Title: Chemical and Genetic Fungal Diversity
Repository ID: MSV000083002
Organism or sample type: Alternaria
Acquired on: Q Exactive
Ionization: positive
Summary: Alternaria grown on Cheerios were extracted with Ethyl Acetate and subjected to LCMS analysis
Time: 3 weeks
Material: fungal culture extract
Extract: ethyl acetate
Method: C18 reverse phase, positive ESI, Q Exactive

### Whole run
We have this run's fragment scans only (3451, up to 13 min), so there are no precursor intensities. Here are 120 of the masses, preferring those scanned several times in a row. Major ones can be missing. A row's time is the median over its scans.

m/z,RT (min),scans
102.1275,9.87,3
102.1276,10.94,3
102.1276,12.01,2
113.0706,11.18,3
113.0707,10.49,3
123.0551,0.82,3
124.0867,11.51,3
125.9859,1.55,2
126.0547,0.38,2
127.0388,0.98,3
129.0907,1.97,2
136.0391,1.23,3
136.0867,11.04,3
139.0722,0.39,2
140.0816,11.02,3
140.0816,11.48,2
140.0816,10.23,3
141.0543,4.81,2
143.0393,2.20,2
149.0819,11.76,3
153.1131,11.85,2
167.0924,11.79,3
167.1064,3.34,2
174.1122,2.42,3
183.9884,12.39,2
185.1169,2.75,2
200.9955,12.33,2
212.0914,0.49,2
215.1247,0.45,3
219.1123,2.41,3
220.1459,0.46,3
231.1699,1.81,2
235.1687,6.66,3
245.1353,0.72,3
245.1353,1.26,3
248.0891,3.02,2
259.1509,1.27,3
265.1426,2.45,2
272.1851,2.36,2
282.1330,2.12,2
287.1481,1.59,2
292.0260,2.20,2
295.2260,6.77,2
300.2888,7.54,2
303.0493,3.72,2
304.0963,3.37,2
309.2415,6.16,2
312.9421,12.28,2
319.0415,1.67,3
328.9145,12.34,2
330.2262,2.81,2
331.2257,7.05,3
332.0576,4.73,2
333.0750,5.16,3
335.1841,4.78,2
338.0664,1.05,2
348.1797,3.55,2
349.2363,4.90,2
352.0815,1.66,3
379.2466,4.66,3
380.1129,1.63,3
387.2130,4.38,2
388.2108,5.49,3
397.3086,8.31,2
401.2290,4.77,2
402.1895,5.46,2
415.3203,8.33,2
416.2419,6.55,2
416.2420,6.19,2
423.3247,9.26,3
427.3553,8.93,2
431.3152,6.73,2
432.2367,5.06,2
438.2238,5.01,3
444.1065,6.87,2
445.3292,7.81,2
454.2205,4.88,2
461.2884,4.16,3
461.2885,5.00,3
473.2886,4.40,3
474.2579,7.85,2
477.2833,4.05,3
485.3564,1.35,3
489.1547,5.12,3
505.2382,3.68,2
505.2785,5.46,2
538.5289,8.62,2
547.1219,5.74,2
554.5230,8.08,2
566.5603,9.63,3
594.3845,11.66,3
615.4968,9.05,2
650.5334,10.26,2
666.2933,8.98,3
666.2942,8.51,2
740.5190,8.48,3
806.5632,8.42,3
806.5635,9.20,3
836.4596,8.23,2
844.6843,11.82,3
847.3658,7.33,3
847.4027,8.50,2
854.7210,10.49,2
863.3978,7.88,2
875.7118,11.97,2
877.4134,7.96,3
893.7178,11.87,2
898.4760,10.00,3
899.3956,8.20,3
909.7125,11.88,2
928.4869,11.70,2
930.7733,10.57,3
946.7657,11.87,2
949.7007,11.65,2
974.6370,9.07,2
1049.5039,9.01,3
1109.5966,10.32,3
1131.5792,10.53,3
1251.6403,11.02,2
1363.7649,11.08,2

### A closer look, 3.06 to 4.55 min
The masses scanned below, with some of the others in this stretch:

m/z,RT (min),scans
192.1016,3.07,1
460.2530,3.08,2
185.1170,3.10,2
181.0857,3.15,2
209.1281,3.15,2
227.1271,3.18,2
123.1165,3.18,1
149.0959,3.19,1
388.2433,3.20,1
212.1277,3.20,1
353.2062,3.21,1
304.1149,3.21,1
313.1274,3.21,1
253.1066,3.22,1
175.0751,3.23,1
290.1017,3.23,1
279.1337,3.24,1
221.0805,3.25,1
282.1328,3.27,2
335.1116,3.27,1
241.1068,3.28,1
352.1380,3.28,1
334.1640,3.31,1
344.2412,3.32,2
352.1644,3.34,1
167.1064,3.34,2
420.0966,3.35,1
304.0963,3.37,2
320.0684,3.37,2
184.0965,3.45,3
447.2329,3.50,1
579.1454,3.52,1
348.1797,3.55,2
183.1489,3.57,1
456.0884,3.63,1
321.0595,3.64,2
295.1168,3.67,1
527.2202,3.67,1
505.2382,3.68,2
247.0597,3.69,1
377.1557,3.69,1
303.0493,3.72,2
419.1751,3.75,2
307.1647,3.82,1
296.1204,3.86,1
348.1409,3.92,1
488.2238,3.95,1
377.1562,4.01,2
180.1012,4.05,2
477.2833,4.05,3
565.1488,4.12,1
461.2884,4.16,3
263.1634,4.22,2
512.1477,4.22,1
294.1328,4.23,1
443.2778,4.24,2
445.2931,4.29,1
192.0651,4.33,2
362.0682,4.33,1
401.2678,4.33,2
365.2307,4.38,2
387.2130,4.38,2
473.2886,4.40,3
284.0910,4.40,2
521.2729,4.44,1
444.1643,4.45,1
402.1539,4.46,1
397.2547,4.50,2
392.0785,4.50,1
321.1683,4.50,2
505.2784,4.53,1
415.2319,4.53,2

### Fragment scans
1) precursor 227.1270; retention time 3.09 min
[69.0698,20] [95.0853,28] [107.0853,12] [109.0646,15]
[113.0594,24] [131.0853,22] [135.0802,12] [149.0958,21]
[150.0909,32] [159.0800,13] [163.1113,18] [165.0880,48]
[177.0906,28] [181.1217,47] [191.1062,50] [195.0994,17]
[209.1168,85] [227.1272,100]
C12H19O4+; most likely C12H18O4 as [M+H]+. No structure assigned. Confidence 0.96.
Peaks: m/z 69.0698 C5H9+ loss of C7H10O4; m/z 95.0853 C7H11+ loss of C5H8O4; m/z 107.0853 C8H11+ loss of C4H8O4; m/z 109.0646 C7H9O+ loss of C5H10O3; m/z 113.0594 C6H9O2+ loss of C6H10O2; m/z 131.0853 C10H11+; m/z 135.0802 C9H11O+ loss of C3H8O3; m/z 149.0958 C10H13O+ loss of C2H6O3; m/z 159.0800 C11H11O+; m/z 163.1113 C11H15O+ loss of CH2O2 + H2O; m/z 177.0906 C11H13O2+; m/z 181.1217 C11H17O2+ loss of CH2O2; m/z 191.1062 C12H15O2+ loss of 2 H2O; m/z 209.1168 C12H17O3+ loss of H2O; m/z 227.1272 precursor

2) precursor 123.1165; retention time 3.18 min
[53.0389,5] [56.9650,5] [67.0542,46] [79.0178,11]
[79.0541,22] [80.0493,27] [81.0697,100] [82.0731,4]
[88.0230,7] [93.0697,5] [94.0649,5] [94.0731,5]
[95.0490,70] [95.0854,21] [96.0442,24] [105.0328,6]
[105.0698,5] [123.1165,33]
Ion formula C9H15+; adduct and structure open. Confidence 1.00.
Peaks: m/z 53.0389 C4H5+ loss of C5H10; m/z 67.0542 C5H7+ loss of C4H8; m/z 79.0541 C6H7+ loss of C3H8; m/z 81.0697 C6H9+ loss of C3H6; m/z 93.0697 C7H9+ loss of C2H6; m/z 95.0854 C7H11+ loss of C2H4; m/z 123.1165 precursor

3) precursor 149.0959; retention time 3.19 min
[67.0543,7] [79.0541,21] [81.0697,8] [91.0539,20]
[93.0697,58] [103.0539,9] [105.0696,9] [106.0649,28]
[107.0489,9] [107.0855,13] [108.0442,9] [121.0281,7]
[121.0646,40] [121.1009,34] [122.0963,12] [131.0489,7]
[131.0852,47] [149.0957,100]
Ion formula C10H13O+; adduct and structure open. Confidence 1.00.
Peaks: m/z 67.0543 C5H7+ loss of C5H6O; m/z 79.0541 C6H7+ loss of C4H6O; m/z 81.0697 C6H9+ loss of C4H4O; m/z 91.0539 C7H7+ loss of C3H6O; m/z 93.0697 C7H9+ loss of C3H4O; m/z 103.0539 C8H7+ loss of C2H6O; m/z 105.0696 C8H9+ loss of C2H4O; m/z 107.0489 C7H7O+ loss of C3H6; m/z 107.0855 C8H11+ loss of C2H2O; m/z 121.0646 C8H9O+ loss of C2H4; m/z 131.0852 C10H11+ loss of H2O; m/z 149.0957 precursor

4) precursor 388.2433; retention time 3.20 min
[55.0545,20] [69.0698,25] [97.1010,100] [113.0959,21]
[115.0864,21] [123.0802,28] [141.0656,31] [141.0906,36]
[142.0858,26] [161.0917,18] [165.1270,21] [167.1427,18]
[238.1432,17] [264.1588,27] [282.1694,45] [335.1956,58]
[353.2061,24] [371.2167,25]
C18H34N3O6+; most likely C18H30N2O6 as [M+NH4]+. No structure assigned. Confidence 0.80.
Peaks: m/z 55.0545 C4H7+; m/z 69.0698 C5H9+; m/z 97.1010 C7H13+; m/z 113.0959 C7H13O+; m/z 115.0864 C5H11N2O+; m/z 123.0802 C8H11O+; m/z 141.0656 C6H9N2O2+; m/z 141.0906 C8H13O2+; m/z 142.0858 C7H12NO2+; m/z 161.0917 C6H13N2O3+; m/z 165.1270 C11H17O+; m/z 167.1427 C11H19O+; m/z 238.1432 C13H20NO3+ loss of C5H14N2O3; m/z 264.1588 C15H22NO3+; m/z 282.1694 C15H24NO4+ loss of C3H10N2O2; m/z 335.1956 C18H27N2O4+ loss of 2 H2O + NH3; m/z 353.2061 C18H29N2O5+ loss of H2O + NH3; m/z 371.2167 C18H31N2O6+ loss of NH3

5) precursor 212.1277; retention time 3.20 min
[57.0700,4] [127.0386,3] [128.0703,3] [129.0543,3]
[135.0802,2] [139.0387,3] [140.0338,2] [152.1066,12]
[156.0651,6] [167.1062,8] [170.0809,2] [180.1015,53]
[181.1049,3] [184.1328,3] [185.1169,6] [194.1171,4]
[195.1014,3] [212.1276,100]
C11H18NO3+; most likely C11H17NO3 as [M+H]+. No structure assigned. Confidence 0.96.
Peaks: m/z 57.0700 C4H9+ loss of C7H9NO3; m/z 127.0386 C6H7O3+ loss of C5H11N; m/z 128.0703 C6H10NO2+ loss of C5H8O; m/z 129.0543 C6H9O3+ loss of C5H9N; m/z 139.0387 C7H7O3+ loss of C4H11N; m/z 140.0338 C6H6NO3+ loss of C5H12; m/z 152.1066 C9H14NO+ loss of C2H4O2; m/z 156.0651 C7H10NO3+ loss of C4H8; m/z 167.1062 C10H15O2+ loss of CH3NO; m/z 180.1015 C10H14NO2+ loss of CH4O; m/z 184.1328 C10H18NO2+ loss of CO; m/z 185.1169 C10H17O3+ loss of HCN; m/z 194.1171 C11H16NO2+ loss of H2O; m/z 195.1014 C11H15O3+ loss of NH3; m/z 212.1276 precursor

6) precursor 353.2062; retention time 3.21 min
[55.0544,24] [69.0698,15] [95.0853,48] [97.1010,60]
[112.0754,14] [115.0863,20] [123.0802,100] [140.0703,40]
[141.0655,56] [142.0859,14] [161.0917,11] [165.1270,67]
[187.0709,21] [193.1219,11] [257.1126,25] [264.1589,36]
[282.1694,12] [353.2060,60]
Elutes with scan 4, and the two masses fit one molecule, C18H30N2O6, as [M+NH4]+ there and [M+H-H2O]+ here. The ion is then C18H29N2O5+.
Peaks: m/z 55.0544 C4H7+; m/z 69.0698 C5H9+; m/z 95.0853 C7H11+; m/z 97.1010 C7H13+; m/z 112.0754 C6H10NO+; m/z 115.0863 C5H11N2O+; m/z 123.0802 C8H11O+; m/z 140.0703 C7H10NO2+; m/z 141.0655 C6H9N2O2+; m/z 142.0859 C7H12NO2+; m/z 161.0917 C6H13N2O3+ loss of C12H16O2; m/z 165.1270 C11H17O+ loss of C7H12N2O4; m/z 187.0709 C7H11N2O4+ loss of C11H18O; m/z 193.1219 C12H17O2+ loss of C6H12N2O3; m/z 257.1126 C11H17N2O5+ loss of C7H12; m/z 264.1589 C15H22NO3+ loss of C3H7NO2; m/z 282.1694 C15H24NO4+ loss of C3H5NO; m/z 353.2060 precursor

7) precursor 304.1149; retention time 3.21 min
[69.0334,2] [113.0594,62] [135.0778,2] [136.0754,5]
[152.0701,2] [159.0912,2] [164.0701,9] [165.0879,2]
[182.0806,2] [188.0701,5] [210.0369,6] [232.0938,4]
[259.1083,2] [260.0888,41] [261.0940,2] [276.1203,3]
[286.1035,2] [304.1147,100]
C14H19NNaO5+; most likely C14H19NO5 as [M+Na]+. No structure assigned. Confidence 0.91.
Peaks: m/z 113.0594 C6H9O2+ loss of C8H10NNaO3; m/z 136.0754 C8H10NO+ loss of C6H9NaO4; m/z 164.0701 C9H10NO2+ loss of C5H9NaO3; m/z 188.0701 C11H10NO2+; m/z 210.0369 C7H9NNaO5+ loss of C7H10; m/z 232.0938 C11H15NNaO3+ loss of C3H4O2; m/z 260.0888 C12H15NNaO4+ loss of C2H4O; m/z 276.1203 C13H19NNaO4+ loss of CO; m/z 304.1147 precursor

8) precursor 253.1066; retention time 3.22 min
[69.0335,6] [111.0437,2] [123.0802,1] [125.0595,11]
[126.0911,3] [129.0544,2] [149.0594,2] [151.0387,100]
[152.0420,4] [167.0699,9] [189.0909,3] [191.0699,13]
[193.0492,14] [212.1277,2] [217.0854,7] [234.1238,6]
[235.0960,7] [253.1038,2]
C13H17O5+; most likely C13H16O5 as [M+H]+. No structure assigned. Confidence 1.00. Likely class: Organooxygen compounds.
Peaks: m/z 69.0335 C4H5O+ loss of C9H12O4; m/z 125.0595 C7H9O2+ loss of C6H8O3; m/z 151.0387 C8H7O3+ loss of C5H10O2; m/z 167.0699 C9H11O3+ loss of C4H6O2; m/z 191.0699 C11H11O3+ loss of C2H6O2; m/z 193.0492 C10H9O4+ loss of C3H8O; m/z 217.0854 C13H13O3+ loss of 2 H2O; m/z 235.0960 C13H15O4+ loss of H2O; m/z 253.1038 precursor

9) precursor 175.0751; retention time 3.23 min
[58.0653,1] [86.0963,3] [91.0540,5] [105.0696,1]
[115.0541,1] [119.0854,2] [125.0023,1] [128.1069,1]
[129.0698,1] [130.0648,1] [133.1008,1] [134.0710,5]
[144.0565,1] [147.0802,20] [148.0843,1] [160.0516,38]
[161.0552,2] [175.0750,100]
Ion formula C11H11O2+; adduct and structure open. Confidence 1.00.
Candidates for C11H10O2 [M+H]+, with the chance of each: 0.20 4-Methoxy-1-naphthol, COc1ccc(O)c2ccccc12; 0.06 8-Methoxynaphthalene-1-ol, COc1cccc2cccc(O)c12; 0.06 5-methoxynaphthalen-1-ol, COc1cccc2c(O)cccc12; 0.68 none of these
Peaks: m/z 91.0540 C7H7+ loss of C4H4O2; m/z 119.0854 C9H11+ loss of C2O2; m/z 147.0802 C10H11O+ loss of CO; m/z 160.0516 C10H8O2+•; m/z 175.0750 precursor

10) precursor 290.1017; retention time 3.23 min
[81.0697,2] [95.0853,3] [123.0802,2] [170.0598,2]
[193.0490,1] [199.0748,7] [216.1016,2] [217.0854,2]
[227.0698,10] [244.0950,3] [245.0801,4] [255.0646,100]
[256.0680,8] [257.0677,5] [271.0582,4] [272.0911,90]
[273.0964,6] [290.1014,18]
Ion formula C15H16NO5+; adduct and structure open. Confidence 1.00.
Peaks: m/z 199.0748 C13H11O2+ loss of C2H5NO3; m/z 227.0698 C14H11O3+ loss of CH5NO2; m/z 255.0646 C15H11O4+ loss of H2O + NH3; m/z 272.0911 C15H14NO4+ loss of H2O; m/z 290.1014 precursor

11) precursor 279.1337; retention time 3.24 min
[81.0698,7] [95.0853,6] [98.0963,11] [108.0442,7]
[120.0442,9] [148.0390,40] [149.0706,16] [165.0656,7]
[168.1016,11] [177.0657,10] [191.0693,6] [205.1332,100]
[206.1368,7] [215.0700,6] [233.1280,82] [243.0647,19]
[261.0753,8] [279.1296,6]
Ion formula probably C14H19N2O4+. Confidence 0.69.
Peaks: m/z 81.0698 C6H9+ loss of C8H10N2O4; m/z 95.0853 C7H11+ loss of C7H8N2O4; m/z 98.0963 C6H12N+ loss of C8H7NO4; m/z 108.0442 C6H6NO+ loss of C8H13NO3; m/z 120.0442 C7H6NO+ loss of C7H13NO3; m/z 148.0390 C8H6NO2+ loss of C6H13NO2; m/z 149.0706 C8H9N2O+ loss of C6H10O3; m/z 165.0656 C8H9N2O2+ loss of C6H10O2; m/z 168.1016 C9H14NO2+ loss of C5H5NO2; m/z 177.0657 C9H9N2O2+ loss of C5H10O2; m/z 191.0693 C11H11O3+ loss of C3H8N2O; m/z 205.1332 C12H17N2O+ loss of C2H2O3; m/z 215.0700 C13H11O3+; m/z 233.1280 C13H17N2O2+ loss of CH2O2

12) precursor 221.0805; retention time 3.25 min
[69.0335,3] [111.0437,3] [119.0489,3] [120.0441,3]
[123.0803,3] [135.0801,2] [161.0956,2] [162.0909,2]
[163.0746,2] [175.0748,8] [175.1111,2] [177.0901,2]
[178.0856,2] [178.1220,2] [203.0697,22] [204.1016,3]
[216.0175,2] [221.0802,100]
Ion formula C12H13O4+; adduct and structure open. Confidence 1.00.
Peaks: m/z 69.0335 C4H5O+ loss of C8H8O3; m/z 111.0437 C6H7O2+ loss of C6H6O2; m/z 119.0489 C8H7O+ loss of C4H6O3; m/z 123.0803 C8H11O+ loss of C4H2O3; m/z 135.0801 C9H11O+ loss of C3H2O3; m/z 163.0746 C10H11O2+ loss of C2H2O2; m/z 175.0748 C11H11O2+ loss of CH2O2; m/z 177.0901 C11H13O2+ loss of CO2; m/z 203.0697 C12H11O3+ loss of H2O; m/z 221.0802 precursor

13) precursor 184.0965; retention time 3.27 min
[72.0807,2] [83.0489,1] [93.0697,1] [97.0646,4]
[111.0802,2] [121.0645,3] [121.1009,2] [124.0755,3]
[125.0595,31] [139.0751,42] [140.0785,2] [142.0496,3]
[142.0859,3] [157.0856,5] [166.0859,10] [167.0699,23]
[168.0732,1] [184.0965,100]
Ion formula C9H14NO3+; adduct and structure open. Confidence 1.00.
Peaks: m/z 72.0807 C4H10N+ loss of C5H4O3; m/z 97.0646 C6H9O+ loss of C3H5NO2; m/z 111.0802 C7H11O+ loss of C2H3NO2; m/z 121.0645 C8H9O+ loss of CH5NO2; m/z 124.0755 C7H10NO+ loss of C2H4O2; m/z 125.0595 C7H9O2+ loss of C2H5NO; m/z 139.0751 C8H11O2+ loss of CH3NO; m/z 142.0496 C6H8NO3+ loss of C3H6; m/z 142.0859 C7H12NO2+ loss of C2H2O; m/z 157.0856 C8H13O3+ loss of HCN; m/z 166.0859 C9H12NO2+ loss of H2O; m/z 167.0699 C9H11O3+ loss of NH3; m/z 184.0965 precursor

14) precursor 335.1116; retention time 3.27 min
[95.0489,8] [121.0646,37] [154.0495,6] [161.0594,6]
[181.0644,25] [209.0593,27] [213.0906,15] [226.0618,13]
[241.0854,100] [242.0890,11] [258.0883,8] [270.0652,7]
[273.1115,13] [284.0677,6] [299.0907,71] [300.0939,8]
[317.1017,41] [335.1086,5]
C17H19O7+; most likely C17H18O7 as [M+H]+. No structure assigned. Confidence 0.98.
Peaks: m/z 95.0489 C6H7O+; m/z 121.0646 C8H9O+; m/z 161.0594 C10H9O2+ loss of C7H10O5; m/z 181.0644 C13H9O+ loss of C4H10O6; m/z 209.0593 C14H9O2+; m/z 213.0906 C14H13O2+ loss of C3H6O5; m/z 226.0618 C14H10O3+•; m/z 241.0854 C15H13O3+ loss of C2H6O4; m/z 273.1115 C16H17O4+ loss of CH2O3; m/z 299.0907 C17H15O5+ loss of 2 H2O; m/z 317.1017 C17H17O6+ loss of H2O; m/z 335.1086 precursor

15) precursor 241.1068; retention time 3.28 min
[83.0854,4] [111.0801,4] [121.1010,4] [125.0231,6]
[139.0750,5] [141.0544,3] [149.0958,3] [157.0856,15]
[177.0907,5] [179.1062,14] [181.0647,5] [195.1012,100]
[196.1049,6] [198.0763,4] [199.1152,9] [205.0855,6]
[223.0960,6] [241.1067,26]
C12H17O5+; most likely C12H16O5 as [M+H]+. No structure assigned. Confidence 0.99.
Peaks: m/z 83.0854 C6H11+ loss of C6H6O5; m/z 125.0231 C6H5O3+ loss of C6H12O2; m/z 139.0750 C8H11O2+ loss of C4H6O3; m/z 157.0856 C8H13O3+ loss of C4H4O2; m/z 177.0907 C11H13O2+ loss of CH2O2 + H2O; m/z 179.1062 C11H15O2+ loss of CH2O3; m/z 195.1012 C11H15O3+ loss of CH2O2; m/z 205.0855 C12H13O3+ loss of 2 H2O; m/z 223.0960 C12H15O4+ loss of H2O; m/z 241.1067 precursor

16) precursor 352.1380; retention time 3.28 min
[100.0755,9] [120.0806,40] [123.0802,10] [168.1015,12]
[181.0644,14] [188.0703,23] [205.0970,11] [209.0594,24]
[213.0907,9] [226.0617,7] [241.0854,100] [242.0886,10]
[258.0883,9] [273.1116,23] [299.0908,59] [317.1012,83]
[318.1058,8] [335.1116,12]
Comes out with scan 14, and together they fit one molecule, C17H18O7, as [M+H]+ there and [M+NH4]+ here. The ion is then C17H22NO7+.
Peaks: m/z 123.0802 C8H11O+; m/z 168.1015 C9H14NO2+ loss of C8H8O5; m/z 181.0644 C13H9O+; m/z 188.0703 C11H10NO2+ loss of C6H12O5; m/z 209.0594 C14H9O2+; m/z 213.0907 C14H13O2+ loss of C3H9NO5; m/z 241.0854 C15H13O3+; m/z 273.1116 C16H17O4+ loss of CH5NO3; m/z 299.0908 C17H15O5+ loss of 2 H2O + NH3; m/z 317.1012 C17H17O6+ loss of H2O + NH3; m/z 335.1116 C17H19O7+ loss of NH3

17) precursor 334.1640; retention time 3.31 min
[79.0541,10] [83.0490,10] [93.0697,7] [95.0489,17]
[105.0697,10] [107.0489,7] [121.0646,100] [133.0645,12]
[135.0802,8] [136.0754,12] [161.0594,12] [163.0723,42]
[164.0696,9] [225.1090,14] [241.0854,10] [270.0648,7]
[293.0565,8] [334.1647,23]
C18H24NO5+; most likely C18H23NO5 as [M+H]+. No structure assigned. Confidence 0.96.
Peaks: m/z 79.0541 C6H7+; m/z 83.0490 C5H7O+; m/z 93.0697 C7H9+; m/z 95.0489 C6H7O+; m/z 105.0697 C8H9+; m/z 107.0489 C7H7O+; m/z 121.0646 C8H9O+; m/z 133.0645 C9H9O+; m/z 135.0802 C9H11O+ loss of C9H13NO4; m/z 136.0754 C8H10NO+ loss of C10H14O4; m/z 161.0594 C10H9O2+ loss of C8H15NO3; m/z 164.0696 C9H10NO2+ loss of C9H14O3; m/z 241.0854 C15H13O3+; m/z 334.1647 precursor

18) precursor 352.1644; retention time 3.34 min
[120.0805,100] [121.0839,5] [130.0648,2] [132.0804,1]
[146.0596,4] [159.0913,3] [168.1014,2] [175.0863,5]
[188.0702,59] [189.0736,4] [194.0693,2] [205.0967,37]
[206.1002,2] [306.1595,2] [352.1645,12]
[M+H]+, C20H21N3O3, NC(Cc1ccccc1)C(=O)NC(Cc1c[nH]c2ccccc12)C(=O)O, H-phe-trp-oh [level 2].
Peaks: m/z 120.0805 C8H10N+ phenylalanine immonium; m/z 130.0648 C9H8N+ indolylmethyl (quinolinium); m/z 146.0596 C9H8NO+; m/z 159.0913 C10H11N2+ tryptophan immonium; m/z 175.0863 C10H11N2O+ loss of C10H11NO2; m/z 188.0702 C11H10NO2+ from *C(Cc1c[nH]c2ccccc12)C(=O)O; m/z 205.0967 C11H13N2O2+ from *NC(Cc1c[nH]c2ccccc12)C(=O)O; m/z 306.1595 C19H20N3O+ loss of CH2O2; m/z 352.1645 precursor

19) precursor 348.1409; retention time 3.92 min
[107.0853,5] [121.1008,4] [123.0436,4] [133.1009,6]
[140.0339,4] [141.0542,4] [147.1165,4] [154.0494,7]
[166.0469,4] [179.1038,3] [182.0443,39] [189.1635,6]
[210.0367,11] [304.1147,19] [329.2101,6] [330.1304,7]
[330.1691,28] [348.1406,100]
C16H23NNaO6+; most likely C16H23NO6 as [M+Na]+. No structure assigned. Confidence 0.97.
Peaks: m/z 107.0853 C8H11+; m/z 123.0436 C7H7O2+; m/z 133.1009 C10H13+; m/z 140.0339 C6H6NO3+; m/z 141.0542 C7H9O3+; m/z 147.1165 C11H15+; m/z 154.0494 C7H8NO3+ loss of C9H15NaO3; m/z 166.0469 C6H9NNaO3+ loss of C10H14O3; m/z 179.1038 C9H16NaO2+ loss of C7H7NO4; m/z 182.0443 C8H8NO4+ loss of C8H15NaO2; m/z 189.1635 C14H21+ loss of C2H2NNaO6; m/z 210.0367 C7H9NNaO5+ loss of C9H14O; m/z 304.1147 C14H19NNaO5+ loss of C2H4O; m/z 330.1304 C16H21NNaO5+ loss of H2O; m/z 348.1406 precursor

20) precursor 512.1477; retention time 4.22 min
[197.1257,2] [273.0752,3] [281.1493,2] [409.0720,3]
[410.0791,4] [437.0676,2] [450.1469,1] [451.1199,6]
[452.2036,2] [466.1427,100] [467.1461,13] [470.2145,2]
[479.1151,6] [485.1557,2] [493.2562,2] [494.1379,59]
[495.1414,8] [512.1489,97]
Ion C23H20F2N7O5+; neutral C23H19F2N7O5, RDBE 17; structure open.
Peaks: m/z 466.1427 C22H18F2N7O3+ loss of CH2O2; m/z 494.1379 C23H18F2N7O4+ loss of H2O; m/z 512.1489 precursor

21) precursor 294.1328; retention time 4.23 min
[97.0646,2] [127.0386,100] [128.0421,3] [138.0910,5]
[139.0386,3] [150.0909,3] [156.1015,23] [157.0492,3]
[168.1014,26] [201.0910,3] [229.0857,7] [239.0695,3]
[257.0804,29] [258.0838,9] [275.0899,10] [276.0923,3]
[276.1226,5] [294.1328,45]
C15H20NO5+; most likely C15H19NO5 as [M+H]+. No structure assigned. Confidence 0.92.
Peaks: m/z 127.0386 C6H7O3+ loss of C9H13NO2; m/z 138.0910 C8H12NO+ loss of C7H8O4; m/z 156.1015 C8H14NO2+ loss of C7H6O3; m/z 168.1014 C9H14NO2+ loss of C6H6O3; m/z 229.0857 C14H13O3+; m/z 276.1226 C15H18NO4+ loss of H2O; m/z 294.1328 precursor

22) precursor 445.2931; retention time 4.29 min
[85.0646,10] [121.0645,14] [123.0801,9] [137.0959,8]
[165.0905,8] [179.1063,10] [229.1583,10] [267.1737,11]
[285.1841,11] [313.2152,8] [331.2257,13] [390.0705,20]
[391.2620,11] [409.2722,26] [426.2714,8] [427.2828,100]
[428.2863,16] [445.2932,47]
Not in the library, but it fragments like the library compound (C=C1CCC2(OC1)OC1CC3C4CC=C5CC(O)CC(OC6OCC(O)C(O)C6O)C5(C)C4CCC3(C)C1(O)C2C) offset by -132.0423 = -C5H8O4. (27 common, 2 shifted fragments) That gives C27H40O5 ([M+H]+). The link is tentative.
Peaks: m/z 121.0645 C8H9O+; m/z 123.0801 C8H11O+; m/z 137.0959 C9H13O+; m/z 165.0905 C10H13O2+; m/z 179.1063 C11H15O2+; m/z 229.1583 C16H21O+; m/z 267.1737 C19H23O+ loss of C8H18O4; m/z 285.1841 C19H25O2+ loss of C8H16O3; m/z 391.2620 C27H35O2+ loss of 3 H2O; m/z 409.2722 C27H37O3+ loss of 2 H2O; m/z 427.2828 C27H39O4+ loss of H2O; m/z 445.2932 precursor

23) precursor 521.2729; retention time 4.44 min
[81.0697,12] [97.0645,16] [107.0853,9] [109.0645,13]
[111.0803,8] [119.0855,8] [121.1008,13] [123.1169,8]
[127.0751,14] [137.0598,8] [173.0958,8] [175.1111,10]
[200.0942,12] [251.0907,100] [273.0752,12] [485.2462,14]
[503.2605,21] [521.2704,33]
Ion formula C28H41O9+; adduct and structure open. Confidence 0.95.
Peaks: m/z 81.0697 C6H9+; m/z 97.0645 C6H9O+; m/z 107.0853 C8H11+; m/z 109.0645 C7H9O+; m/z 111.0803 C7H11O+; m/z 119.0855 C9H11+; m/z 123.1169 C9H15+; m/z 127.0751 C7H11O2+; m/z 137.0598 C8H9O2+; m/z 173.0958 C12H13O+; m/z 175.1111 C12H15O+; m/z 251.0907 C13H15O5+; m/z 273.0752 C15H13O5+; m/z 521.2704 precursor

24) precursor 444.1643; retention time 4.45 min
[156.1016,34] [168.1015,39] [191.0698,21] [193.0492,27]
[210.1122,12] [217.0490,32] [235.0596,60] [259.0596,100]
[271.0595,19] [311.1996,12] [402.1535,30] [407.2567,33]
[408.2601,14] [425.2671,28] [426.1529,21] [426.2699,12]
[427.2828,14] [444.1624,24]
C23H26NO8+; most likely C23H25NO8 as [M+H]+. No structure assigned. Confidence 0.82.
Peaks: m/z 156.1016 C8H14NO2+; m/z 168.1015 C9H14NO2+; m/z 191.0698 C11H11O3+; m/z 193.0492 C10H9O4+; m/z 210.1122 C11H16NO3+; m/z 217.0490 C12H9O4+; m/z 235.0596 C12H11O5+; m/z 259.0596 C14H11O5+ loss of C9H15NO3; m/z 271.0595 C15H11O5+ loss of C8H15NO3; m/z 402.1535 C21H24NO7+ loss of C2H2O; m/z 426.1529 C23H24NO7+ loss of H2O; m/z 444.1624 precursor

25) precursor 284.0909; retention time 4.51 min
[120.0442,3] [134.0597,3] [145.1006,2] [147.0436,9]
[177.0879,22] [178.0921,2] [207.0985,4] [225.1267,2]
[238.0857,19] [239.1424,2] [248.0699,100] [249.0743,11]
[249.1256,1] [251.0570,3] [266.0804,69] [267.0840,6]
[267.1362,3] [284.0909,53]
C16H14NO4+; most likely C16H13NO4 as [M+H]+. No structure assigned. Confidence 0.84.
Peaks: m/z 147.0436 C9H7O2+ loss of C7H7NO2; m/z 238.0857 C15H12NO2+ loss of CH2O2; m/z 248.0699 C16H10NO2+ loss of 2 H2O; m/z 266.0804 C16H12NO3+ loss of H2O; m/z 284.0909 precursor

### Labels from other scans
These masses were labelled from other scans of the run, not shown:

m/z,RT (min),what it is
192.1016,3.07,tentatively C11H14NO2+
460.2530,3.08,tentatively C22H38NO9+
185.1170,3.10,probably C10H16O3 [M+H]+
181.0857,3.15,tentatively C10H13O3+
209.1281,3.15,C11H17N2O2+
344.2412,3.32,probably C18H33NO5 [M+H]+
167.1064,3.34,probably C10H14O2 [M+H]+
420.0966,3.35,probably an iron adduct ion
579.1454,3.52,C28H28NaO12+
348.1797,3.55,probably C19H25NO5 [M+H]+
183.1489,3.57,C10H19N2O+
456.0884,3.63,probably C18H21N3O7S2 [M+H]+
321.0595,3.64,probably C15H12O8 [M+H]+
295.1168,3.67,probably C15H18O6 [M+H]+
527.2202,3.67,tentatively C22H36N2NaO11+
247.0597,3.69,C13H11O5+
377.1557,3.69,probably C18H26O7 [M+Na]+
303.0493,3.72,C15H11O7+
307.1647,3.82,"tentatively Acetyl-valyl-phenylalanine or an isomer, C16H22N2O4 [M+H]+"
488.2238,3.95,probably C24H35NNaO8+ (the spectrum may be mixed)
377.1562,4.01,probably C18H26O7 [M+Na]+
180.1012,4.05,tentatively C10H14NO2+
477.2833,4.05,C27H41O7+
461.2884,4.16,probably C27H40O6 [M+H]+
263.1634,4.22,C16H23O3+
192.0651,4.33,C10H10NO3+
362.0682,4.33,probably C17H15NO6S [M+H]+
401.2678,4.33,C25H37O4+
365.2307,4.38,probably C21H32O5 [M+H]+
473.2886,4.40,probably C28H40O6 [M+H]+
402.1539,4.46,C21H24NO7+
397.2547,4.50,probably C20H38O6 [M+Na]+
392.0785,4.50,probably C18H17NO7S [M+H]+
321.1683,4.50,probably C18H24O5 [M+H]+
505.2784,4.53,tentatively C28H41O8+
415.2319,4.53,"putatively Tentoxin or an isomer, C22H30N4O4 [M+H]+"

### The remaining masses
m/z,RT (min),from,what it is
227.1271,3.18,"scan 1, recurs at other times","probably C12H18O4 [M+H]+ (perhaps background, or a peak's tail)"
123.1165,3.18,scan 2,C9H15+
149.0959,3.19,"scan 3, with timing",probably [M+H-2H2O]+ of the molecule that gives 185.1170 (C10H16O3)
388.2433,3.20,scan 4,probably C18H30N2O6 [M+NH4]+
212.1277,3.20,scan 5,probably C11H17NO3 [M+H]+
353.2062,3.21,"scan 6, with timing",probably [M+H-H2O]+ of the molecule that gives 388.2433 (C18H30N2O6)
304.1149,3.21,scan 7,probably C14H19NO5 [M+Na]+
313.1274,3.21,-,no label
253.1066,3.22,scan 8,probably C13H16O5 [M+H]+
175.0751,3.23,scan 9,C11H11O2+
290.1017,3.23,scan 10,C15H16NO5+
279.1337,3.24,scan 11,tentatively C14H19N2O4+
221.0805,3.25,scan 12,C12H13O4+
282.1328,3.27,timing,probably [M+H]+ of the molecule that gives 304.1149 (C14H19NO5)
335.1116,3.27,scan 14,probably C17H18O7 [M+H]+
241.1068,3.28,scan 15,probably C12H16O5 [M+H]+
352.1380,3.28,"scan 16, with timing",probably [M+NH4]+ of the molecule that gives 335.1116 (C17H18O7)
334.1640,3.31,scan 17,probably C18H23NO5 [M+H]+
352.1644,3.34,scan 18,"putatively H-phe-trp-oh, C20H21N3O3 [M+H]+"
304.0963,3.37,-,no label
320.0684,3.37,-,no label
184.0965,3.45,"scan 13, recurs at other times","C9H14NO3+ (perhaps background, or a peak's tail)"
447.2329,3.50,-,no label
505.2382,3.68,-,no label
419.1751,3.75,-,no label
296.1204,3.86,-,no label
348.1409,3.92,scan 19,probably C16H23NO6 [M+Na]+
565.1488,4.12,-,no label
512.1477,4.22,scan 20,C23H20F2N7O5+
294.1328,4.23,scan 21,probably C15H19NO5 [M+H]+
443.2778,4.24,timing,probably [M+H-H2O]+ of the molecule that gives 461.2884 (C27H40O6)
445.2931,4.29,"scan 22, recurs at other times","probably C27H40O5 [M+H]+ (perhaps background, or a peak's tail)"
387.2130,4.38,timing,probably [M+Na]+ of the molecule that gives 365.2307 (C21H32O5)
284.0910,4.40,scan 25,probably C16H13NO4 [M+H]+
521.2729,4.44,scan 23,C28H41O9+
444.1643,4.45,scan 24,probably C23H25NO8 [M+H]+

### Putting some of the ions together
- At 3.10 min, 2 masses probably come from one molecule, C10H16O3: 185.1170 [M+H]+ and 149.0959 [M+H-2H2O]+.
- At 3.20 min, 2 masses probably come from one molecule, C18H30N2O6: 388.2433 [M+NH4]+ and 353.2062 [M+H-H2O]+.
- At 3.21 min, 2 masses probably come from one molecule, C14H19NO5: 304.1149 [M+Na]+ and 282.1328 [M+H]+.
- At 3.27 min, 2 masses probably come from one molecule, C17H18O7: 335.1116 [M+H]+ and 352.1380 [M+NH4]+.
- At 4.16 min, 2 masses probably come from one molecule, C27H40O6: 461.2884 [M+H]+ and 443.2778 [M+H-H2O]+.
- At 4.38 min, 2 masses probably come from one molecule, C21H32O5: 365.2307 [M+H]+ and 387.2130 [M+Na]+.